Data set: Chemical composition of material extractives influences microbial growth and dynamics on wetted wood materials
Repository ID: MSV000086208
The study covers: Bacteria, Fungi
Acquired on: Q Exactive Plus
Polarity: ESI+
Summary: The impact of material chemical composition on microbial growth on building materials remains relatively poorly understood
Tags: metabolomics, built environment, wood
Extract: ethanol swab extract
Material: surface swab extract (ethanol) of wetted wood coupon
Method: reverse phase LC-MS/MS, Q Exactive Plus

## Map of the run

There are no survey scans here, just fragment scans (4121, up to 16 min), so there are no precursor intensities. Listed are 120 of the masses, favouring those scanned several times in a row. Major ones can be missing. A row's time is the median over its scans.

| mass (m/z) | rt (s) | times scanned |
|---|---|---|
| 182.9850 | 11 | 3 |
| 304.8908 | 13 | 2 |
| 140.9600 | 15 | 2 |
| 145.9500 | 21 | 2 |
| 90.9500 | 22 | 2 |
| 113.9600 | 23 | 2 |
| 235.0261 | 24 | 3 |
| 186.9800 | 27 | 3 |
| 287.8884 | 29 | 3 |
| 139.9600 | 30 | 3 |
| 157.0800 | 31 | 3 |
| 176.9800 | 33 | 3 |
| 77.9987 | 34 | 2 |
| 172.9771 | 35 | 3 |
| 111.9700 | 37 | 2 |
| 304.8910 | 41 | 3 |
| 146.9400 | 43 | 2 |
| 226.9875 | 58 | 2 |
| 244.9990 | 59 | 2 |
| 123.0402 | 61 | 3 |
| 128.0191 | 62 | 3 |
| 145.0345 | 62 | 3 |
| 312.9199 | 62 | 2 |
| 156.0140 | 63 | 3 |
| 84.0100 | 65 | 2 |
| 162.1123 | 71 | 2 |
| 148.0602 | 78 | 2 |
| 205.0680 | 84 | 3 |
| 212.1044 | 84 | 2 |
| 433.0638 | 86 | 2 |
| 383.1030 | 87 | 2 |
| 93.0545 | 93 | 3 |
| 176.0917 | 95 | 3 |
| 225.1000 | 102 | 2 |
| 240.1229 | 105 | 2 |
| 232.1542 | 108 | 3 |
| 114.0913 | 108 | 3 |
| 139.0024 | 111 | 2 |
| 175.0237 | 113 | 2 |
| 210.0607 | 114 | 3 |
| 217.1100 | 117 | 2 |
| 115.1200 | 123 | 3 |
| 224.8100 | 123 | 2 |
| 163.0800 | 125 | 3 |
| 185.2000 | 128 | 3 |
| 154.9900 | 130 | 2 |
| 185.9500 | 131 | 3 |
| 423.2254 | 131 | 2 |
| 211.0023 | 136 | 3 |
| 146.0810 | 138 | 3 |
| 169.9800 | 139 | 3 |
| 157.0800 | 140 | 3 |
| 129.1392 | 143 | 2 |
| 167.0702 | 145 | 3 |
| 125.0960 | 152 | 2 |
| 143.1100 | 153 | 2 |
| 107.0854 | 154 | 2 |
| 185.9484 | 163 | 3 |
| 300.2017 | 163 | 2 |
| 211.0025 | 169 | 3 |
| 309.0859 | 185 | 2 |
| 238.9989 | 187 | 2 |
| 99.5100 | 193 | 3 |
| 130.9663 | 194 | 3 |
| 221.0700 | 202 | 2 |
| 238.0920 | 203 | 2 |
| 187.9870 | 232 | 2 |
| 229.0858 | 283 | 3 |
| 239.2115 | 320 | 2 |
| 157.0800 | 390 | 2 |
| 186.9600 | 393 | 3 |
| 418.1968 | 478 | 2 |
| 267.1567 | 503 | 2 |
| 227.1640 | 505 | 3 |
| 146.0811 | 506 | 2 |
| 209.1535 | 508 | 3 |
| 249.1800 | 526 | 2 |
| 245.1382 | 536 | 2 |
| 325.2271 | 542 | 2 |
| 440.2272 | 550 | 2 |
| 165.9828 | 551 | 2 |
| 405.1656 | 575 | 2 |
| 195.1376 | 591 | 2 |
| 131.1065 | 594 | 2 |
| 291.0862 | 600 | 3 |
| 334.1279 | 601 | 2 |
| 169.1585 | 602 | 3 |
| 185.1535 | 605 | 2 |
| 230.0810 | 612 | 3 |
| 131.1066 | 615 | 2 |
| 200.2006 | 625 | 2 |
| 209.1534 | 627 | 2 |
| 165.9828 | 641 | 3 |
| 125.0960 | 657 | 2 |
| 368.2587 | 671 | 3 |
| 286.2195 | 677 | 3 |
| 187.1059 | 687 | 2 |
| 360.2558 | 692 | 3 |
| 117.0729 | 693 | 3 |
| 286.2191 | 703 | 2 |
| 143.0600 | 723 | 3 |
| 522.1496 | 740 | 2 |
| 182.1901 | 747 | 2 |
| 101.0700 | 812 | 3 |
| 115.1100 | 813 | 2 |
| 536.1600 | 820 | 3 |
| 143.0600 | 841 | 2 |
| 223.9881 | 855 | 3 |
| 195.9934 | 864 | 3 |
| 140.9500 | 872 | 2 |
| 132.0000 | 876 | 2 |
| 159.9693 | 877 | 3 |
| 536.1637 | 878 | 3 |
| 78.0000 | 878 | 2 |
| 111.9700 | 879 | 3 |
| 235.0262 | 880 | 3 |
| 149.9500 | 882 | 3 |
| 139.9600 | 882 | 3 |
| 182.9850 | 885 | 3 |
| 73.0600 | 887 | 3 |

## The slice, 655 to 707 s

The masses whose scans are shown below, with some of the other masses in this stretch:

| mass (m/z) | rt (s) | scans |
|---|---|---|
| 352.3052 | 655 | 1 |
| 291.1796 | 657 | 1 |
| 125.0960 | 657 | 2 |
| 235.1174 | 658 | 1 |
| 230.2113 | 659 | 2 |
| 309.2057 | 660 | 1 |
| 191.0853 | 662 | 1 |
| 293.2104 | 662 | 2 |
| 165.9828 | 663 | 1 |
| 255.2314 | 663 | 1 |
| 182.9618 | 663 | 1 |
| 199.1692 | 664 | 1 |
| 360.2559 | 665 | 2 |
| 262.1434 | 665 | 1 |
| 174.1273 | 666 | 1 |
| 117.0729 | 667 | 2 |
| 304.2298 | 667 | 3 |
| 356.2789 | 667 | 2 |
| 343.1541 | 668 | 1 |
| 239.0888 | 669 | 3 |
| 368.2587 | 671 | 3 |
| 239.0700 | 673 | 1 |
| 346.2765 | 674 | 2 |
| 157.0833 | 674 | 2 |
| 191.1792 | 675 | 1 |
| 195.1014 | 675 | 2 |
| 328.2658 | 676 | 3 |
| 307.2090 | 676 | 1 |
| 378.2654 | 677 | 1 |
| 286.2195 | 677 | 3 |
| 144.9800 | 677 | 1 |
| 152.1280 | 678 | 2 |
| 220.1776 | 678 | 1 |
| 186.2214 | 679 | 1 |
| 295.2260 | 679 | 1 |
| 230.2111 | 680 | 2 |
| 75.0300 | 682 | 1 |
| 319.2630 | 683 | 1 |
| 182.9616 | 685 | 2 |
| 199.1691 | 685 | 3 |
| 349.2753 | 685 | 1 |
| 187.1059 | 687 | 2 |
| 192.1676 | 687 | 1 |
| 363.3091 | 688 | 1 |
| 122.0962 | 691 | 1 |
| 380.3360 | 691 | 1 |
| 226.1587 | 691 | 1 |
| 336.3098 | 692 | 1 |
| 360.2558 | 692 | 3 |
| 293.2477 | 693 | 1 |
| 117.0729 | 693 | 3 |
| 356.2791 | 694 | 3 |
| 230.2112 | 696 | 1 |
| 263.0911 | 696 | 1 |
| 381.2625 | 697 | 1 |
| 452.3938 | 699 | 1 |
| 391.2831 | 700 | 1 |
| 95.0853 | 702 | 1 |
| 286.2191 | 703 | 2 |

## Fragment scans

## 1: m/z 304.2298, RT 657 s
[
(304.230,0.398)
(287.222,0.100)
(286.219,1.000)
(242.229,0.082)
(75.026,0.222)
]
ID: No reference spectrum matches. Tentative formulas, best first: C19H30NO2+, score 0.74; C16H34NO2S+, score 0.26. Top candidate: [M+H]+ of C19H29NO2. Neutral losses: H2O to 286.219.

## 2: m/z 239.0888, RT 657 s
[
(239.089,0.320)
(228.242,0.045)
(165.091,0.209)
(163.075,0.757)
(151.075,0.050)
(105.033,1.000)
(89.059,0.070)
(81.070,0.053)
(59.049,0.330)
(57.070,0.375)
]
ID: [M+Na]+ of C10H16O5; best candidate, uncertain: Lactone G (AA-DEG), O=C1CCCCC(=O)OCCOCCO1. This ion alone may not settle the call.
Peak assignments:
57.070 C4H9+
59.049 C3H7O+
81.070 C6H9+
89.059 C4H9O2+
105.033 C7H5O+
151.075 C9H11O2+
163.075 C10H11O2+
165.091 C10H13O2+
239.089 precursor

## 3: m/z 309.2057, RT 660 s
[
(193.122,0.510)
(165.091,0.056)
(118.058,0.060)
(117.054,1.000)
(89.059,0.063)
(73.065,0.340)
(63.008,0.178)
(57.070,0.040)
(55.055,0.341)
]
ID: C18H29O4+; most likely C18H28O4 as [M+H]+. No structure assigned.
Peak assignments:
55.055 C4H7+
57.070 C4H9+
63.008 CH3O3+
73.065 C4H9O+
117.054 C5H9O3+
165.091 C10H13O2+
193.122 C12H17O2+

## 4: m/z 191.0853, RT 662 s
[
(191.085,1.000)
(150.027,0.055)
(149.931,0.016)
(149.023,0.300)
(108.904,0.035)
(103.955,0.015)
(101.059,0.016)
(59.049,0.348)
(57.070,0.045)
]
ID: Tentative composition C15H11+. Possibly formed in the source.

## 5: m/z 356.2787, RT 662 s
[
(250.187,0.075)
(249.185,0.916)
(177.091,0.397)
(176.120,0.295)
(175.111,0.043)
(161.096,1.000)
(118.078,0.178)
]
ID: [M+NH4]+ of C20H34O4; best candidate, uncertain: 1,4-bis(2-tert-butylperoxypropan-2-yl)benzene, CC(C)(C)OOC(C)(C)c1ccc(C(C)(C)OOC(C)(C)C)cc1.
Peak assignments:
161.096 C11H13O+
175.111 C12H15O+
177.091 C11H13O2+
Ranked candidates for C20H34O4 [M+NH4]+:
1,4-bis(2-tert-butylperoxypropan-2-yl)benzene, CC(C)(C)OOC(C)(C)c1ccc(C(C)(C)OOC(C)(C)C)cc1: 57%
other: 43%

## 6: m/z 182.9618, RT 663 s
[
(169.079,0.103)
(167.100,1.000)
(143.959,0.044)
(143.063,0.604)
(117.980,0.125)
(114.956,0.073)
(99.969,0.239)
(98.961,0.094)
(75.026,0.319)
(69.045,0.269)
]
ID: Reads as inorganic or metal-containing ion. A better scan would help confirm this.

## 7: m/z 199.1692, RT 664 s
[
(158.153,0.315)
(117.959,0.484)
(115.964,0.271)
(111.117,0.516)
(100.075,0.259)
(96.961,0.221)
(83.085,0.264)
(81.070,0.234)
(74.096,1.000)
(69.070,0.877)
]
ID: C12H23O2+; most likely C12H22O2 as [M+H]+. No structure assigned.

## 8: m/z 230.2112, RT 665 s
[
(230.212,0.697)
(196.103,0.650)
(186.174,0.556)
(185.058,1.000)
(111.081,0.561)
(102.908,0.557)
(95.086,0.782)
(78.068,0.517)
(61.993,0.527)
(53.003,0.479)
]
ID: Tentative composition C13H28NO2+. A better scan would help confirm this.

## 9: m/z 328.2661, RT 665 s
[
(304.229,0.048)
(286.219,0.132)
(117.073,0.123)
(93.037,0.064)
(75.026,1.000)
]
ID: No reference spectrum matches. Tentative formulas, best first: C19H38NOS+, score 0.41. Neutral losses: C3H6 to 286.219.

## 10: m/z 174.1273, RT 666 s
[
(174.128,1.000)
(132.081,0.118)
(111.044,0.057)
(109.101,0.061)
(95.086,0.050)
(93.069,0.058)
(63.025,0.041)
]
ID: C12H16N+; most likely C12H15N as [M+H]+. No structure assigned.
Peak assignments:
93.069 C7H9+ (C5H7N lost)
95.086 C7H11+ (C5H5N lost)
109.101 C8H13+ (C4H3N lost)
132.081 C9H10N+ (C3H6 lost)
174.128 precursor

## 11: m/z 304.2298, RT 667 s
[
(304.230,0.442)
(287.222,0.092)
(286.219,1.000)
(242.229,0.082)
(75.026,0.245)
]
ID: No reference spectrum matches. Tentative formulas, best first: C19H30NO2+, score 0.71; C16H34NO2S+, score 0.29. Top candidate: [M+H]+ of C19H29NO2. Neutral losses: H2O to 286.219.

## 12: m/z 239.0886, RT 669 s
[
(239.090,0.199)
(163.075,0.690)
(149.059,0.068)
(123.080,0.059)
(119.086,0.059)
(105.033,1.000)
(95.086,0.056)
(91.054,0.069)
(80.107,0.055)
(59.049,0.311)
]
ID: [M+Na]+ of C10H16O5; best candidate, uncertain: Lactone G (AA-DEG), O=C1CCCCC(=O)OCCOCCO1. This ion alone may not settle the call.
Peak assignments:
59.049 C3H7O+
91.054 C7H7+
95.086 C7H11+
105.033 C7H5O+
119.086 C9H11+
123.080 C8H11O+
149.059 C9H9O2+
163.075 C10H11O2+
239.090 precursor

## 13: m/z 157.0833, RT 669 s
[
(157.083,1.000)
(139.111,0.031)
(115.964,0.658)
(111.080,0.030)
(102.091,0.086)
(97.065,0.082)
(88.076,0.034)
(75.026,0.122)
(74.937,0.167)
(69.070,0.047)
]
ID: Tentative composition C6H14NaO3+. The call may need more than this one scan.

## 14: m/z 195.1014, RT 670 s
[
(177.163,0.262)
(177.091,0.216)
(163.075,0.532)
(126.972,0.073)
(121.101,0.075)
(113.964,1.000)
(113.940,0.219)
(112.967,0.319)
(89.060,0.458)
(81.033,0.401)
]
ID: C11H15O3+; most likely C11H14O3 as [M+H]+. No structure assigned.

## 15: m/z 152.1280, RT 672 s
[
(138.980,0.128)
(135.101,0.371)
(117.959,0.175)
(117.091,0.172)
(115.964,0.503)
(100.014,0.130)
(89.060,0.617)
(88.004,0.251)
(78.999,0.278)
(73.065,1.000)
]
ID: [M+NH4]+ of C6H14O3; best candidate, uncertain: 2-(2-Ethoxyethoxy)ethanol, CCOCCOCCO.
Peak assignments:
73.065 C4H9O+
89.060 C4H9O2+
117.091 C6H13O2+ (H2O + NH3 lost)
135.101 C6H15O3+ (NH3 lost)
Ranked candidates for C6H14O3 [M+NH4]+:
2-(2-Ethoxyethoxy)ethanol, CCOCCOCCO: 58%
other: 42%

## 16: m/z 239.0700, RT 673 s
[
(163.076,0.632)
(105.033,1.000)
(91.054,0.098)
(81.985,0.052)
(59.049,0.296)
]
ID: The ion is C15H11O3+.
Peak assignments:
91.054 C7H7+
105.033 C7H5O+

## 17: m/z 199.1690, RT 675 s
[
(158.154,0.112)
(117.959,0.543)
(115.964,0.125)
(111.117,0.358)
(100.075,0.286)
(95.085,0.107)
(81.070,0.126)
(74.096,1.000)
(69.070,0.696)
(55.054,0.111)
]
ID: C12H23O2+; most likely C12H22O2 as [M+H]+. No structure assigned.

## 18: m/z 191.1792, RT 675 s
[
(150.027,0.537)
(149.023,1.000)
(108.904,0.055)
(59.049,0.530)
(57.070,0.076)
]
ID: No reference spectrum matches. No confident formula. By mass alone: 57.070 C4H9+.

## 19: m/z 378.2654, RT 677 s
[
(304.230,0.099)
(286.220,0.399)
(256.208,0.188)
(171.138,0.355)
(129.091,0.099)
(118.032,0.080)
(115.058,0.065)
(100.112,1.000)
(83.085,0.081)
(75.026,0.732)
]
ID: Tentative composition C20H37NNaO4+. This ion alone may not settle the call.
Peak assignments:
83.085 C6H11+
100.112 C6H14N+
129.091 C7H13O2+
171.138 C10H19O2+
256.208 C18H26N+
304.230 C19H30NO2+

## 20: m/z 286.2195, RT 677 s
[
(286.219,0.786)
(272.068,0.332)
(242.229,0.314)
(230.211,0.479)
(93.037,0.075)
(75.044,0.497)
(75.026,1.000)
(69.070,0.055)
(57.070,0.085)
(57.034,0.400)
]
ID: Tentative composition C12H32NO6+. This ion alone may not settle the call.

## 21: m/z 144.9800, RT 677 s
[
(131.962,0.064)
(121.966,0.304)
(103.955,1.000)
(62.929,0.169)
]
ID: Reads as inorganic or metal-containing ion.

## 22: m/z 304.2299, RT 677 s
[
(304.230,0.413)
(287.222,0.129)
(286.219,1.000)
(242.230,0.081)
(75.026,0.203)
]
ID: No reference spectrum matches. Tentative formulas, best first: C19H30NO2+, score 0.76; C16H34NO2S+, score 0.24. Top candidate: [M+H]+ of C19H29NO2. Neutral losses: H2O to 286.219.

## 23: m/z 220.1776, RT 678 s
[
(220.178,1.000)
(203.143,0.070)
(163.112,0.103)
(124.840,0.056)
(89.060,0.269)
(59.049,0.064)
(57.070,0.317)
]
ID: Tentative composition C15H23O+. What was isolated is the M+1 isotope of that ion.

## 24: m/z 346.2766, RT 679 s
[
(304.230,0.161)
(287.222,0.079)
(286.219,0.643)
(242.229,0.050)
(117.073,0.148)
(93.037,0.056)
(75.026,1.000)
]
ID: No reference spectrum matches. Tentative formulas, best first: C19H40NO2S+, score 0.15. Neutral losses: C3H6 to 304.230.

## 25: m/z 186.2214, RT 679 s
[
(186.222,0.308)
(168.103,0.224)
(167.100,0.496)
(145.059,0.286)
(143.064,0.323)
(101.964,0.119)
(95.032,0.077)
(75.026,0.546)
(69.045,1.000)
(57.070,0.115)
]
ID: Tentative composition C12H28N+. The call may need more than this one scan. Much of the strong signal is not assigned to this ion.

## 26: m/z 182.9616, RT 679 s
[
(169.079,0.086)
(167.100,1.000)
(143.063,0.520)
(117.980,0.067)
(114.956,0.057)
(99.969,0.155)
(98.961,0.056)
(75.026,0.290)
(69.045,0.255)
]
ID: Reads as inorganic or metal-containing ion. A better scan would help confirm this.

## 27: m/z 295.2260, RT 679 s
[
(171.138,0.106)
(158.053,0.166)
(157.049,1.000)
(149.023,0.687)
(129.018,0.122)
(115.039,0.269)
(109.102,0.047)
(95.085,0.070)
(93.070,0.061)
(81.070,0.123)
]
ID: Tentative composition C18H31O3+. A better scan would help confirm this. Much of the strong signal is not assigned to this ion.

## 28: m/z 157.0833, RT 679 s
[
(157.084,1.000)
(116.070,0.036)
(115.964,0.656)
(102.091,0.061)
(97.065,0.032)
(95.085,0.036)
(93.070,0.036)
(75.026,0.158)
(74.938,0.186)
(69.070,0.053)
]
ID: Tentative composition C6H14NaO3+. The call may need more than this one scan.

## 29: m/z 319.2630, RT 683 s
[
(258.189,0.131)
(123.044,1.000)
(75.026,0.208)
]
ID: Tentative composition C21H35O2+.
Peak assignments:
123.044 C7H7O2+
Ranked candidates for C21H34O2 [M+H]+:
tetradecyl benzoate, CCCCCCCCCCCCCCOC(=O)c1ccccc1: 36%
other: 64%

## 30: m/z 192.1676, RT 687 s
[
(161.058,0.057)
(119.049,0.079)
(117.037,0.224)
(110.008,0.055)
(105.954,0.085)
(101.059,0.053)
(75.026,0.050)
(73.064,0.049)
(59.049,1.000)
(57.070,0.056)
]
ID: C10H23O3+; most likely C10H22O3 as [M+H]+. No structure assigned. What was isolated is the M+1 isotope of that ion.

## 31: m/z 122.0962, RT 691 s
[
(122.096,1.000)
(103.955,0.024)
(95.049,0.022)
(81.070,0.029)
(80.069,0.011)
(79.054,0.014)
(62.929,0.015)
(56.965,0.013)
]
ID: The ion is C8H12N+.

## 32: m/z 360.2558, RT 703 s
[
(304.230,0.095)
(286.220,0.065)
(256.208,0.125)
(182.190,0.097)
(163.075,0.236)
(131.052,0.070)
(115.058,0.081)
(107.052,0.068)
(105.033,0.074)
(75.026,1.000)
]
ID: Tentative composition C19H38NO3S+. A better scan would help confirm this.
Peak assignments:
75.026 C3H7S+
105.033 C7H5O+
107.052 C4H11OS+
115.058 C6H11S+
131.052 C6H11OS+
163.075 C10H11O2+
182.190 C12H24N+
286.220 C16H32NOS+ (C3H6O2 lost)
304.230 C16H34NO2S+ (C3H4O lost)

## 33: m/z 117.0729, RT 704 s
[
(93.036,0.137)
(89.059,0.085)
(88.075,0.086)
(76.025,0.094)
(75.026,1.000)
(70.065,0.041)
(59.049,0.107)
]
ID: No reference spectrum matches. No confident formula. Neutral losses: C3H6 to 75.026.

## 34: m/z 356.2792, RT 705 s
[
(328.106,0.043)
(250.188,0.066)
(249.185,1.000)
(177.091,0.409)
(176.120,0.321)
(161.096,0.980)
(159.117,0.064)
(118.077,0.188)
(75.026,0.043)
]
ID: Tentative composition C20H38NO4+.
Peak assignments:
159.117 C12H15+
161.096 C11H13O+
177.091 C11H13O2+

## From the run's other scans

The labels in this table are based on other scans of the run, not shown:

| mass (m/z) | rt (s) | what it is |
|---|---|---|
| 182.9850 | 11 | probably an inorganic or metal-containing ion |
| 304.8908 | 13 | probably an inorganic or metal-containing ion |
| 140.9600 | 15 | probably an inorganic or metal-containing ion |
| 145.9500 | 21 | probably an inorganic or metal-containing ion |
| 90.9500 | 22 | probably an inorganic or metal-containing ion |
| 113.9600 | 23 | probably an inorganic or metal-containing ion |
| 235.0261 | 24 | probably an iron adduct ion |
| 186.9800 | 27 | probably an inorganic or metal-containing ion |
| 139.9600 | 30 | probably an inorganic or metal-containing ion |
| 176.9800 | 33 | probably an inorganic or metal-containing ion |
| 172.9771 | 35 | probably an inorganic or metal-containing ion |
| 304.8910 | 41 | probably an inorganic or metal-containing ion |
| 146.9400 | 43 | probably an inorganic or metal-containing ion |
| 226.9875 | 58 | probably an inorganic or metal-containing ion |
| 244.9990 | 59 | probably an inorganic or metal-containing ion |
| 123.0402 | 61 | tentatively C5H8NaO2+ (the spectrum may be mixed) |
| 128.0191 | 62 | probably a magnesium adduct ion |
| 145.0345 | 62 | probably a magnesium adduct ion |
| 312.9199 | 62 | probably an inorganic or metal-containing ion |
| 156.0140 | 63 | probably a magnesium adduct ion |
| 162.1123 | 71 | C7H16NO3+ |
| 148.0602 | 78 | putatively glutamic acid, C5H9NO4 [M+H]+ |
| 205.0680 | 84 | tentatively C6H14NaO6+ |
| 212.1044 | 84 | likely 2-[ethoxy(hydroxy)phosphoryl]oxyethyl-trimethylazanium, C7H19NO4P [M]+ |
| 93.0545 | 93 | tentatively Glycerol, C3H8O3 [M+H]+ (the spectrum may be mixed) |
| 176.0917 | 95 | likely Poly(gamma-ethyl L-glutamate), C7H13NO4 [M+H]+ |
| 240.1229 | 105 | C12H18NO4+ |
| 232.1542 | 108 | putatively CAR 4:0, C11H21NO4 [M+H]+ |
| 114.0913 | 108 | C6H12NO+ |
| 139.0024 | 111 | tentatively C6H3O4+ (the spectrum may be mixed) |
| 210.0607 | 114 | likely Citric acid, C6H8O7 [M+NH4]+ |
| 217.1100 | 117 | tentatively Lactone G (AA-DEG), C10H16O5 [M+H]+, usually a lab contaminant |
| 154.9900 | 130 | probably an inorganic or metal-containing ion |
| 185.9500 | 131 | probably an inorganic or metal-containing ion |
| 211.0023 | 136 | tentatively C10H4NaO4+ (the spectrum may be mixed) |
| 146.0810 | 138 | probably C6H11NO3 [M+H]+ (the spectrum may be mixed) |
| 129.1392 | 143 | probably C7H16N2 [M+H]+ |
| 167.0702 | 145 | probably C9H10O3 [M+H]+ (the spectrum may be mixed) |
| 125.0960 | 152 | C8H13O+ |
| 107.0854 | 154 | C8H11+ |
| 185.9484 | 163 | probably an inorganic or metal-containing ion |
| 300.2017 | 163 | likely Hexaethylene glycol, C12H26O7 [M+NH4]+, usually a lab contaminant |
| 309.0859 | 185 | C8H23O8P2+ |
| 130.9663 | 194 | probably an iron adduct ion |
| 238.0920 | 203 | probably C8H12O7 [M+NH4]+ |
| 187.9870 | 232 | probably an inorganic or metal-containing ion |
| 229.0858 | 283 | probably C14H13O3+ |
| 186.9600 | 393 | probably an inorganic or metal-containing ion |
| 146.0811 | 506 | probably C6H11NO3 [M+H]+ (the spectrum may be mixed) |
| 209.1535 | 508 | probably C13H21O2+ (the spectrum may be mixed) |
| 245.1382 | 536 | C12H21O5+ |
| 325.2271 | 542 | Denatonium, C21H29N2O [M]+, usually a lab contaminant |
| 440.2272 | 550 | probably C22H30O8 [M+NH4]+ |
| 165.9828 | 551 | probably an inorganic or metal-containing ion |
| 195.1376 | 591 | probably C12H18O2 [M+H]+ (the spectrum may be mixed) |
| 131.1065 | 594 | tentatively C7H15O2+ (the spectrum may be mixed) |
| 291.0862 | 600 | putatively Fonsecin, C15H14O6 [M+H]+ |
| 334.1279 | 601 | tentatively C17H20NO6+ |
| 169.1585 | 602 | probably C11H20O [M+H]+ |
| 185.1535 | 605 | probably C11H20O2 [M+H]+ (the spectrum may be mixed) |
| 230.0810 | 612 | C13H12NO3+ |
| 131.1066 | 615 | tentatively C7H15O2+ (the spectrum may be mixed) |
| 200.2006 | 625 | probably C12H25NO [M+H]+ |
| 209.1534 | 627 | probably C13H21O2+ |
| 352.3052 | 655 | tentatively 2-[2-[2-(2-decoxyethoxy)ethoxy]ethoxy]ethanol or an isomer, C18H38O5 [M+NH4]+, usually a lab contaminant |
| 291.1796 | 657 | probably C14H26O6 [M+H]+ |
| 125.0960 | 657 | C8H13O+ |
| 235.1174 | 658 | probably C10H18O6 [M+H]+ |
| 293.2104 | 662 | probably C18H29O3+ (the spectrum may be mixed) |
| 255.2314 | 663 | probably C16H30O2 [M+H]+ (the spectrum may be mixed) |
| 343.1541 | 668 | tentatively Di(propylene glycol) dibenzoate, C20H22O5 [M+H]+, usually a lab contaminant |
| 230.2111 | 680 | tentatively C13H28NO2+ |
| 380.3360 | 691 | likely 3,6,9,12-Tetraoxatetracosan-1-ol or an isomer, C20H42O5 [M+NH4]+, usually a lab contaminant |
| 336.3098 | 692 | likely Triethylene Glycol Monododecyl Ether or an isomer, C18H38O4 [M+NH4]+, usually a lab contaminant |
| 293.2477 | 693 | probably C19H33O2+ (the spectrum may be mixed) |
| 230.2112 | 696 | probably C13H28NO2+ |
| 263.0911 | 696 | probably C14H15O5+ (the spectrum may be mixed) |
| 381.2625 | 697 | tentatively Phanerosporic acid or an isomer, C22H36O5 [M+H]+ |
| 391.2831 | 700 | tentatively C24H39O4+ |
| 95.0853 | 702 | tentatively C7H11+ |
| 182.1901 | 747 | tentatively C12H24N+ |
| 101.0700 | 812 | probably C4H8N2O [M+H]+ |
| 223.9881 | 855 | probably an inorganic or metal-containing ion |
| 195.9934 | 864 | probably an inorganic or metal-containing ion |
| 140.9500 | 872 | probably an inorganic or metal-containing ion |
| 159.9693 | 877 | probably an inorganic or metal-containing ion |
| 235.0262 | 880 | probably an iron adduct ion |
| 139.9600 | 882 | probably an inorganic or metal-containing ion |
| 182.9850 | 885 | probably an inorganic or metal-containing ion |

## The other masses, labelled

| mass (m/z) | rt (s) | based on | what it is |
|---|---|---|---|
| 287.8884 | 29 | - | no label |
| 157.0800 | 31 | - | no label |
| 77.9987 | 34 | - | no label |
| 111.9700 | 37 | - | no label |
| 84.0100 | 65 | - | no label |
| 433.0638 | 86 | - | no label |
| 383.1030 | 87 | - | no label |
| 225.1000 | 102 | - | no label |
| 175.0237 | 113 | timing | probably [M+H-H2O]+ of the molecule that gives 210.0607 (likely Citric acid) |
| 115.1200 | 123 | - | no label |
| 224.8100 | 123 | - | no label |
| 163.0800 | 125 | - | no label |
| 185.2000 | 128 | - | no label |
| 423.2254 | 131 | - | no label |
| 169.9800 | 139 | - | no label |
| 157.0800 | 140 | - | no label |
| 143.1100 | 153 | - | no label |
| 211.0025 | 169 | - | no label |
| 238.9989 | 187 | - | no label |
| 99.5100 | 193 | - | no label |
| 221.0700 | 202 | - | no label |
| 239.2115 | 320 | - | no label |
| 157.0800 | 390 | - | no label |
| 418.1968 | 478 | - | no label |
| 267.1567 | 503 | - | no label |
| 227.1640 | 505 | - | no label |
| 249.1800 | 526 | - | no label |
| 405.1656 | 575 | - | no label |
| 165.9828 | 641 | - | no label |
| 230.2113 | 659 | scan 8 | tentatively C13H28NO2+ |
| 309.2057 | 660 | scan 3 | probably C18H28O4 [M+H]+ |
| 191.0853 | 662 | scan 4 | tentatively C15H11+ |
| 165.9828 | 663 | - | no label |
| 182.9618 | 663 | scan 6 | probably an inorganic or metal-containing ion |
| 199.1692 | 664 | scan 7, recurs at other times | probably C12H22O2 [M+H]+ (perhaps background, or a peak's tail) |
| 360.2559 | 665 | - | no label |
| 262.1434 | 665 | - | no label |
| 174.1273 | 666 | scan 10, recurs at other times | probably C12H15N [M+H]+ (perhaps background, or a peak's tail) |
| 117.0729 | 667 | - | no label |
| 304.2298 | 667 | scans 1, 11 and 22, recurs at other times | no label (perhaps background, or a peak's tail) |
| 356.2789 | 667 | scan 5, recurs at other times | tentatively 1,4-bis(2-tert-butylperoxypropan-2-yl)benzene, C20H34O4 [M+NH4]+, usually a lab contaminant (perhaps background, or a peak's tail) |
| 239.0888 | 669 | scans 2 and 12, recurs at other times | tentatively Lactone G (AA-DEG), C10H16O5 [M+Na]+, usually a lab contaminant (perhaps background, or a peak's tail) |
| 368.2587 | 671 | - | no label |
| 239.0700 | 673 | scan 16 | C15H11O3+ |
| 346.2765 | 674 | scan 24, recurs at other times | no label (perhaps background, or a peak's tail) |
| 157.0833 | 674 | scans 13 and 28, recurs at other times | tentatively C6H14NaO3+ (perhaps background, or a peak's tail) |
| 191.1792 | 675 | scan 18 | no label |
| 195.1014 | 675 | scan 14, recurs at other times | probably C11H14O3 [M+H]+ (perhaps background, or a peak's tail) |
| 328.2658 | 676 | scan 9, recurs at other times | no label (perhaps background, or a peak's tail) |
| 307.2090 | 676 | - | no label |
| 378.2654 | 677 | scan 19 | tentatively C20H37NNaO4+ |
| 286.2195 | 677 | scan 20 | tentatively C12H32NO6+ |
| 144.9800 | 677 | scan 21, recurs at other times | probably an inorganic or metal-containing ion (perhaps background, or a peak's tail) |
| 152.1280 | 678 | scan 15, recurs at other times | tentatively 2-(2-Ethoxyethoxy)ethanol, C6H14O3 [M+NH4]+, usually a lab contaminant (perhaps background, or a peak's tail) |
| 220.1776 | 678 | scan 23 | perhaps an isotope peak of C15H23O+ |
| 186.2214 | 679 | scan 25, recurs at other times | tentatively C12H28N+ (the spectrum may be mixed) (perhaps background, or a peak's tail) |
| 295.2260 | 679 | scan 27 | tentatively C18H31O3+ (the spectrum may be mixed) |
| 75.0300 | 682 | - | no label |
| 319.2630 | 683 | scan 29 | tentatively C21H35O2+ |
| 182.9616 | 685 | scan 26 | probably an inorganic or metal-containing ion |
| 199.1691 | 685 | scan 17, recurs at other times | probably C12H22O2 [M+H]+ (perhaps background, or a peak's tail) |
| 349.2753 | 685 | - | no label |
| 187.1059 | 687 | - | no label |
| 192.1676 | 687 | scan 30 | perhaps an isotope peak of C10H23O3+ |
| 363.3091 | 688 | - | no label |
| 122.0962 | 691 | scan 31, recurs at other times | probably C8H12N+ (perhaps background, or a peak's tail) |
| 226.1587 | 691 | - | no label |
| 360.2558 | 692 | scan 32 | tentatively C19H38NO3S+ |
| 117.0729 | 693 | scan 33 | no label |
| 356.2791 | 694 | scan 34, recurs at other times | tentatively C20H38NO4+ (perhaps background, or a peak's tail) |
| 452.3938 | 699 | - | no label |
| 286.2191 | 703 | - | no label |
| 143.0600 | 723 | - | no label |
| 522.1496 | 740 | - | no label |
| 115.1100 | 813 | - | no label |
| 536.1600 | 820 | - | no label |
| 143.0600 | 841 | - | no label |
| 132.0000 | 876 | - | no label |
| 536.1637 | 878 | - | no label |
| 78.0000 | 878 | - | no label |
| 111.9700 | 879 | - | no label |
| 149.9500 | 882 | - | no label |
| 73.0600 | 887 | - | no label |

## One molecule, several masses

- At 114 s, 2 masses probably come from one molecule, likely Citric acid (C6H8O7): 210.0607 [M+NH4]+ and 175.0237 [M+H-H2O]+.